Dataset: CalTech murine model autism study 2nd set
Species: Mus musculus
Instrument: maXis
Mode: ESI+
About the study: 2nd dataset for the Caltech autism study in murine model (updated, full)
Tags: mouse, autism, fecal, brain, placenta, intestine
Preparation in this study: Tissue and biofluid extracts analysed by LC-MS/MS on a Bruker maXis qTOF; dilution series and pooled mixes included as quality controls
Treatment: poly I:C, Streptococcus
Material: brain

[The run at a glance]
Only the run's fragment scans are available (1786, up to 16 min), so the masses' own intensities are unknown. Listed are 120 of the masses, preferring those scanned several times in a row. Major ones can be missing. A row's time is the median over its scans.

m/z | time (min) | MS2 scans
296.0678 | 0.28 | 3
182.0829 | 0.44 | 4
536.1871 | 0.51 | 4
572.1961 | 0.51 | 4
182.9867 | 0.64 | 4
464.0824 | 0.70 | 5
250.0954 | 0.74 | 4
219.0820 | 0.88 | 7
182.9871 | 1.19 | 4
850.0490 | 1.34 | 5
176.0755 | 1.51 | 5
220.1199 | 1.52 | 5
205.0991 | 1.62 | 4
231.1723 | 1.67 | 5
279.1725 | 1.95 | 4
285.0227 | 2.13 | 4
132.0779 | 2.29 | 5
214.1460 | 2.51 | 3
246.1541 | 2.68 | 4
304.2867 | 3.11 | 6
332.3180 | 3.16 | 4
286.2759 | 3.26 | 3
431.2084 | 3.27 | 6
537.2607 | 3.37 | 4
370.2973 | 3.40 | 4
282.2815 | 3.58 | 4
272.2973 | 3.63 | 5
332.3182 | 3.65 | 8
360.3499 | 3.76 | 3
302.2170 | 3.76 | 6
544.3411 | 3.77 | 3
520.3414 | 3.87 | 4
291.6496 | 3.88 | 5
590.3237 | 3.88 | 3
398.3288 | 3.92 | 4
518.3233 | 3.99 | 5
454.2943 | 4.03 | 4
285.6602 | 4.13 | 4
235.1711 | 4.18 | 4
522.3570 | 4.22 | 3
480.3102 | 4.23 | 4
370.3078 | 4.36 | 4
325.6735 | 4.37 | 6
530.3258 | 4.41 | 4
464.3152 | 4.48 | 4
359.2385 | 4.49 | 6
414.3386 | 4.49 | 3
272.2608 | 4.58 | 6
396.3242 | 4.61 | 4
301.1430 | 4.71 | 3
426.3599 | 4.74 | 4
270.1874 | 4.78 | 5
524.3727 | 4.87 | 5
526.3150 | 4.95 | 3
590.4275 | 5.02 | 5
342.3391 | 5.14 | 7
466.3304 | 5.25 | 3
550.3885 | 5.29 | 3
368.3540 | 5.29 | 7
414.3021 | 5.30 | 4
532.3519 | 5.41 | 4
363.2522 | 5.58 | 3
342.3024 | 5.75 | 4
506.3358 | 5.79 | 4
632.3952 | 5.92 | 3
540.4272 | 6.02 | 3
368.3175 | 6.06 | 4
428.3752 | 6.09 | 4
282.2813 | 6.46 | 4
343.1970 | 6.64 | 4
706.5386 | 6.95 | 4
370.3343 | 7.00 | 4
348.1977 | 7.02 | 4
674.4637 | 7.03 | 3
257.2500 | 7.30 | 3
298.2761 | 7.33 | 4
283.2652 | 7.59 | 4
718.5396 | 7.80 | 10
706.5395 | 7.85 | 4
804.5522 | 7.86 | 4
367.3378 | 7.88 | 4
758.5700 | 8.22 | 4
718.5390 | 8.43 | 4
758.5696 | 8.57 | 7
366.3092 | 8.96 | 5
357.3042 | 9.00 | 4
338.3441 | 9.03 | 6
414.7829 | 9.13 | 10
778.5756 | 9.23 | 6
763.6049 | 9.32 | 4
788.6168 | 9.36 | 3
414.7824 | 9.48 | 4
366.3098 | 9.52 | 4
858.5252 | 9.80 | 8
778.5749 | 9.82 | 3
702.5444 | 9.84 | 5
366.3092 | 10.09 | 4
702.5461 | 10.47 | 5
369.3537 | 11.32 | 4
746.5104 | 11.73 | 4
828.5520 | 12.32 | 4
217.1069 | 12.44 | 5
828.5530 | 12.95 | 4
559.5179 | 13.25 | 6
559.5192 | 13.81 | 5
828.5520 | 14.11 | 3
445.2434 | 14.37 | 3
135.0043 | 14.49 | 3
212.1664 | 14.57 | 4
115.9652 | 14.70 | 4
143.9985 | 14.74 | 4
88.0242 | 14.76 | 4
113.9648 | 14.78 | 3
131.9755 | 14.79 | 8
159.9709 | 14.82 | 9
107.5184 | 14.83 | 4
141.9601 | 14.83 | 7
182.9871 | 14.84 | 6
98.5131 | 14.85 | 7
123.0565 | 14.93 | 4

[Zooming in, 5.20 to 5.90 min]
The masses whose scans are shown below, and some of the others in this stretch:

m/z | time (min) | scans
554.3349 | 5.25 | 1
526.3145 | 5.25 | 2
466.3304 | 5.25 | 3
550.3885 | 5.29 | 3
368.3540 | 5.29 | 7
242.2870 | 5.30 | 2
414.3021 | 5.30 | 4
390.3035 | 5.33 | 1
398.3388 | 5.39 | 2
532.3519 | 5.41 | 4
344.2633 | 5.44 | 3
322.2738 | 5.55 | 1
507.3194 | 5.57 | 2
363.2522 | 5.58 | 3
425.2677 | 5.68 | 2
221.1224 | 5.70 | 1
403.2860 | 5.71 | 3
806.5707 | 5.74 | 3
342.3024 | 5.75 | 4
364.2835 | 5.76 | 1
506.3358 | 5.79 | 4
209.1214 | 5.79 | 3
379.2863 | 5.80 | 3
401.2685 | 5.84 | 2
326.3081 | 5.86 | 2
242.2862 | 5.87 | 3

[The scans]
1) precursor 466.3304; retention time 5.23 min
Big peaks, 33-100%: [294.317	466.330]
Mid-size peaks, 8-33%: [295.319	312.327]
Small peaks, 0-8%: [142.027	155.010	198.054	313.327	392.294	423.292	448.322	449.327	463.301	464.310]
C23H49NO6P+; most likely C23H48NO6P as [M+H]+. No structure assigned. Likely class: Glycerophospholipids.
Possible structures for C23H48NO6P [M+H]+ (probability):
  CCCCCCCCC=CCCCCCCCCNCCOP(=O)(O)OCC(O)CO (in silico): 0.09
  something else: 0.91
Annotated peaks:
  466.330 = precursor
  448.322 = C23H47NO5P+ (loss of H2O)
  423.292 = C21H44O6P+ (loss of C2H5N)
  392.294 = C20H43NO4P+ (loss of C3H6O2)
  312.327 = C20H42NO+
  294.317 = C20H40N+
  155.010 = C3H8O5P+

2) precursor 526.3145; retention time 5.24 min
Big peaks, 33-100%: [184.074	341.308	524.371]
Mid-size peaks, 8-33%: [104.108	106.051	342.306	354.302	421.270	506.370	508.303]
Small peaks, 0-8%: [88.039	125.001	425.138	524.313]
Composition C24H49NO9P+; not identified further. Likely class: Glycerophospholipids.
Annotated peaks:
  508.303 = C24H47NO8P+ (loss of H2O)
  354.302 = C21H40NO3+
  341.308 = C21H41O3+
  184.074 = C5H15NO4P+
  125.001 = C2H6O4P+
  106.051 = C3H8NO3+
  104.108 = C5H14NO+
  88.039 = C3H6NO2+

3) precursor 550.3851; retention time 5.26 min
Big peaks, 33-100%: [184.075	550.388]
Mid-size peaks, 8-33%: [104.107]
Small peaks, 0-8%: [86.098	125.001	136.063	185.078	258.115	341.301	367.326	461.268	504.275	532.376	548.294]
Level 3: LPC 20:1 | C28H56NO7P | [M+H]+.
Annotated peaks:
  550.388 = precursor
  532.376 = C28H55NO6P+ (loss of H2O)
  125.001 = C2H6O4P+
  104.107 = C5H14NO+

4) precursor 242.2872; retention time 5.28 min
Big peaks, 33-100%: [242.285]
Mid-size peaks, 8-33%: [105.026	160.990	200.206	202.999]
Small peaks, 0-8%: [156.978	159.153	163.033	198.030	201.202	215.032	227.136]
Best ion formula, uncertain: C16H36N+. This scan alone may not settle the call.

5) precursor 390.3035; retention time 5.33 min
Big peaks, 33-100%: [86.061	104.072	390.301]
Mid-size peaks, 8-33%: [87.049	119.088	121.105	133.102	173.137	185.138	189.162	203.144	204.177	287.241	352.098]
Best ion formula, uncertain: C24H40NO3+.

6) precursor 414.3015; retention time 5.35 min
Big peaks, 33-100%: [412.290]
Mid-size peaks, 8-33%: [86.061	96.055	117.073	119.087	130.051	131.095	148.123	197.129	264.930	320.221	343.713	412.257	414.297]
Best ion formula, uncertain: C26H40NO3+. This scan alone may not settle the call. Much of the strong signal is not assigned to this ion.

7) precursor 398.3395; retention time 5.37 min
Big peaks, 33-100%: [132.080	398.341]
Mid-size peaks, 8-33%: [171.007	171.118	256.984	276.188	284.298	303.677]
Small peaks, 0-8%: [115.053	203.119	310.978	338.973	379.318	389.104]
Tentative formulas, best first: C22H44N3O3+, score 0.13.

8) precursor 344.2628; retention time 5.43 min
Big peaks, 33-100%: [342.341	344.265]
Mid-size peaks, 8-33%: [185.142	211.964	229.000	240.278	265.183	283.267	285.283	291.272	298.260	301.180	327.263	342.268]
Mass differences fit CH2O2 to 298.260.

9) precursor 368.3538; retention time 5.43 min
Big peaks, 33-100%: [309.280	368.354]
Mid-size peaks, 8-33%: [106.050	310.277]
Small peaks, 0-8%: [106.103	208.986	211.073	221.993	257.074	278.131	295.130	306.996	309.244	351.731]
Best ion formula, uncertain: C23H46NO2+.
Annotated peaks:
  368.354 = precursor
  310.277 = C19H36NO2+ (loss of C4H10)
  309.280 = C20H37O2+ (loss of C3H9N)

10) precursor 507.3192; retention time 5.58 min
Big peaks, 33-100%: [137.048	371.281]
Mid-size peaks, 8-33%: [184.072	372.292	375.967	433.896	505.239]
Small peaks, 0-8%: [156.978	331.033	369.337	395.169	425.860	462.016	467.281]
Best ion formula, uncertain: C26H43N4O6+.
Possible structures for C26H42N4O6 [M+H]+ (probability):
  CCCCCCCCCCCCCCCC(=O)OC1C(O)C(CO)OC1n1ncc2c(=O)[nH]cnc21: 0.09
  CCCCCCCCCCCCCCCC(=O)OCC1OC(n2cnc3c(=O)[nH]cnc32)C(O)C1O: 0.03
  CCCCCCCCCCCCCCCC(=O)OCC1OC(n2ncc3c(=O)[nH]cnc32)C(O)C1O: 0.03
  something else: 0.85
Annotated peaks:
  184.072 = C7H10N3O3+

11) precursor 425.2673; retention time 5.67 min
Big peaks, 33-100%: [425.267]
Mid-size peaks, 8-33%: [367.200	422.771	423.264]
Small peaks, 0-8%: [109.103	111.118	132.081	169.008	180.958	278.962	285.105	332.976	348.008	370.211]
Best ion formula, uncertain: C20H42O7P+. This scan alone may not settle the call.

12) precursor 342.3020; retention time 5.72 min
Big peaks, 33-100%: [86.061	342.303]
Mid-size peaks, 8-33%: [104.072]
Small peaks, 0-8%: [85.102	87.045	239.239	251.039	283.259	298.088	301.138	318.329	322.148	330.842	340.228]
Tentatively GABA-C16:0, CCCCCCCCCCCCCCCC(=O)NCCCC(=O)O or a related isomer (C20H39NO3, [M+H]+).
Possible structures for C20H39NO3 [M+H]+ (probability):
  GABA-C16:0, CCCCCCCCCCCCCCCC(=O)NCCCC(=O)O: 0.47
  something else: 0.53
Annotated peaks:
  342.303 = precursor
  239.239 = C16H31O+
  104.072 = C4H10NO2+
  87.045 = C4H7O2+
  86.061 = C4H8NO+
  85.102 = C6H13+

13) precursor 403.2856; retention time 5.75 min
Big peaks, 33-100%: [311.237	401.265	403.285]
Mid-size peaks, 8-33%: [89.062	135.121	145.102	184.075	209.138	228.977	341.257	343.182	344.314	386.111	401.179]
Composition C25H39O4+; not identified further. This scan alone may not settle the call.

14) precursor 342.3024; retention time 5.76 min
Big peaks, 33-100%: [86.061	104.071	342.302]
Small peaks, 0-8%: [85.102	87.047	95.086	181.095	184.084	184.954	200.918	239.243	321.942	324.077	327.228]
Tentatively GABA-C16:0, CCCCCCCCCCCCCCCC(=O)NCCCC(=O)O or a related isomer (C20H39NO3, [M+H]+). This scan alone may not settle the call.
Possible structures for C20H39NO3 [M+H]+ (probability):
  GABA-C16:0, CCCCCCCCCCCCCCCC(=O)NCCCC(=O)O: 0.39
  something else: 0.61
Annotated peaks:
  342.302 = precursor
  104.071 = C4H10NO2+
  86.061 = C4H8NO+

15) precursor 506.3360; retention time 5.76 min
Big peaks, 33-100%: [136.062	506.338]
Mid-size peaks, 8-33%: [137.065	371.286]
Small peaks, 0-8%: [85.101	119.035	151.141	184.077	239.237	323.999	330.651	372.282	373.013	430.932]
Best ion formula, uncertain: C26H44N5O5+.
Possible structures for C26H43N5O5 [M+H]+ (probability):
  CCCCCCCCCCCCCCCC(=O)OCC1OC(n2cnc3c(N)ncnc32)C(O)C1O: 0.39
  CCCCCCCCCCCCCCCC(=O)C(O)C1OC(n2cnc3c(N)ncnc32)C(O)C1O: 0.04
  something else: 0.57
Annotated peaks:
  506.338 = precursor
  184.077 = C12H10NO+

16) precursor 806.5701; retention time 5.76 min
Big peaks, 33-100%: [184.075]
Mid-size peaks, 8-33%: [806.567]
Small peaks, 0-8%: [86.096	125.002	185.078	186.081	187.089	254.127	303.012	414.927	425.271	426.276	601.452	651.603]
Level 3: PC 38:6 | C46H80NO8P | [M+H]+.

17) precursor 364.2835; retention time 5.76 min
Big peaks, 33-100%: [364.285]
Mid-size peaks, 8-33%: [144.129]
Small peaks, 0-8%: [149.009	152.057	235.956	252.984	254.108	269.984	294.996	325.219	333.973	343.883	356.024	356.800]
Elutes with scan 12, and the two masses fit one molecule, C20H39NO3, as [M+H]+ there and [M+Na]+ here. That would make the ion C20H39NNaO3+.

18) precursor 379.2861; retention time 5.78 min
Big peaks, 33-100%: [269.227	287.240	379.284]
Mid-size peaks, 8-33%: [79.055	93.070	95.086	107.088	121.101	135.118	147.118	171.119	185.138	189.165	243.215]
Composition C23H39O4+; not identified further.
Annotated peaks:
  379.284 = precursor
  287.240 = C20H31O+ (loss of C3H8O3)
  269.227 = C20H29+
  243.215 = C18H27+
  189.165 = C14H21+
  171.119 = C13H15+
  147.118 = C11H15+
  135.118 = C10H15+
  121.101 = C9H13+
  95.086 = C7H11+
  93.070 = C7H9+
  79.055 = C6H7+

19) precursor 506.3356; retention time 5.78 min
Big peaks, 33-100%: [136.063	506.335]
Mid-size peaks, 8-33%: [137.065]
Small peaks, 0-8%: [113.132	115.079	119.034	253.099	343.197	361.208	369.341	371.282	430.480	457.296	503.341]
Best ion formula, uncertain: C26H44N5O5+.
Possible structures for C26H43N5O5 [M+H]+ (probability):
  CCCCCCCCCCCCCCCC(=O)OCC1OC(n2cnc3c(N)ncnc32)C(O)C1O: 0.39
  CCCCCCCCCCCCCCCC(=O)OC1C(CO)OC(n2cnc3c(N)ncnc32)C1O: 0.03
  something else: 0.58
Annotated peaks:
  506.335 = precursor
  136.063 = C5H6N5+

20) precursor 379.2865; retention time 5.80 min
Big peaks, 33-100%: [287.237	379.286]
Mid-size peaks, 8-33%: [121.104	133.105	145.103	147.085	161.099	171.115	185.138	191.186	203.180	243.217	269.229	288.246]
Best ion formula, uncertain: C23H39O4+.
Annotated peaks:
  379.286 = precursor
  287.237 = C20H31O+ (loss of C3H8O3)
  269.229 = C20H29+
  203.180 = C15H23+
  145.103 = C11H13+
  121.104 = C9H13+

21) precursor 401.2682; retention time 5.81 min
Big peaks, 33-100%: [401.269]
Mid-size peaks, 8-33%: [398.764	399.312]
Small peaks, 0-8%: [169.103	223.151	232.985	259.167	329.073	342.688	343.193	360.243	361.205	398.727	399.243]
Best ion formula, uncertain: C23H38NaO4+. Another ion of the same compound would help confirm this.

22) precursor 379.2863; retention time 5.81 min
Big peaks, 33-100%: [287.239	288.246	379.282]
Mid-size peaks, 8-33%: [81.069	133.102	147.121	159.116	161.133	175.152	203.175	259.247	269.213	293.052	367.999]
Best ion formula, uncertain: C23H39O4+.

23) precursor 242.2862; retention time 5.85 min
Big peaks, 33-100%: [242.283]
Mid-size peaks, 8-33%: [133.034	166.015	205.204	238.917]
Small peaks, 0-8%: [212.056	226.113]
Composition C16H36N+; not identified further. This scan alone may not settle the call.

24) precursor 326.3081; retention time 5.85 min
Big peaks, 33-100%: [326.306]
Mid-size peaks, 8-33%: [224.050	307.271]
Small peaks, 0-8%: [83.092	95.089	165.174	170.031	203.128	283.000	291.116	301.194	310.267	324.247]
Best ion formula, uncertain: C20H40NO2+. This scan alone may not settle the call.

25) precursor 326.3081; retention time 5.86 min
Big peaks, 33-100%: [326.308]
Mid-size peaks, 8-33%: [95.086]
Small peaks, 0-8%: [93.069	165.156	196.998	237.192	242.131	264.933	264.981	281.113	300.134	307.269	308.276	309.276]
Best ion formula, uncertain: C20H40NO2+.

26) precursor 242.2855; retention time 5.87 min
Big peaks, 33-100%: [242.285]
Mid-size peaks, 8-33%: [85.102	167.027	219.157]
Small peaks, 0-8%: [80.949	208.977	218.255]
Composition C16H36N+; not identified further.

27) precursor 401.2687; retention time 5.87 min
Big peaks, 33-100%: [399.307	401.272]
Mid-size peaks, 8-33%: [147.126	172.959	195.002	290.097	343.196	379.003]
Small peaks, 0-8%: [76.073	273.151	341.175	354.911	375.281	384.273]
Composition C23H38NaO4+; not identified further. Another ion of the same compound would help confirm this.

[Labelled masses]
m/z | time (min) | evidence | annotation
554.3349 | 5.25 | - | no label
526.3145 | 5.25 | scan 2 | C24H49NO9P+
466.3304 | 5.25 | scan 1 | probably C23H48NO6P [M+H]+
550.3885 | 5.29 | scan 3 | LPC 20:1, C28H56NO7P [M+H]+
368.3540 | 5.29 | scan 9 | tentatively C23H46NO2+
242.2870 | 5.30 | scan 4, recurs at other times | tentatively C16H36N+ (perhaps background, or a peak's tail)
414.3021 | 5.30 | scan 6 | tentatively C26H40NO3+ (the spectrum may be mixed)
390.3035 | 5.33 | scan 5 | tentatively C24H40NO3+
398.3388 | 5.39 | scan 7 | no label
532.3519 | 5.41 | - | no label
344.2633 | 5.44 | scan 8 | no label
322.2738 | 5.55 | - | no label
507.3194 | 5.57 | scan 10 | tentatively C26H43N4O6+
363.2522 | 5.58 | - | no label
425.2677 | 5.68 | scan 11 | tentatively C20H42O7P+
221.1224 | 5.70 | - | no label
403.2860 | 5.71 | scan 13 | probably C25H39O4+
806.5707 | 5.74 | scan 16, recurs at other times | PC 38:6, C46H80NO8P [M+H]+ (perhaps background, or a peak's tail)
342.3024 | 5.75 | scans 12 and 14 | tentatively GABA-C16:0 or an isomer, C20H39NO3 [M+H]+
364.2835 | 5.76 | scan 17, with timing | probably [M+Na]+ of the molecule that gives 342.3024 (tentatively GABA-C16:0 or an isomer)
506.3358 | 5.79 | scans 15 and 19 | tentatively C26H44N5O5+
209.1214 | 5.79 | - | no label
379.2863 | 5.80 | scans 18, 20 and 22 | C23H39O4+
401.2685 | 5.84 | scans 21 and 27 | tentatively C23H38NaO4+
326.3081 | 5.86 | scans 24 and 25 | tentatively C20H40NO2+
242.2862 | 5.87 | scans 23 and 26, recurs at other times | probably C16H36N+ (perhaps background, or a peak's tail)

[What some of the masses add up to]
- At 5.75 min, 2 masses probably come from one molecule, tentatively GABA-C16:0 or an isomer (C20H39NO3): 342.3024 [M+H]+ and 364.2835 [M+Na]+.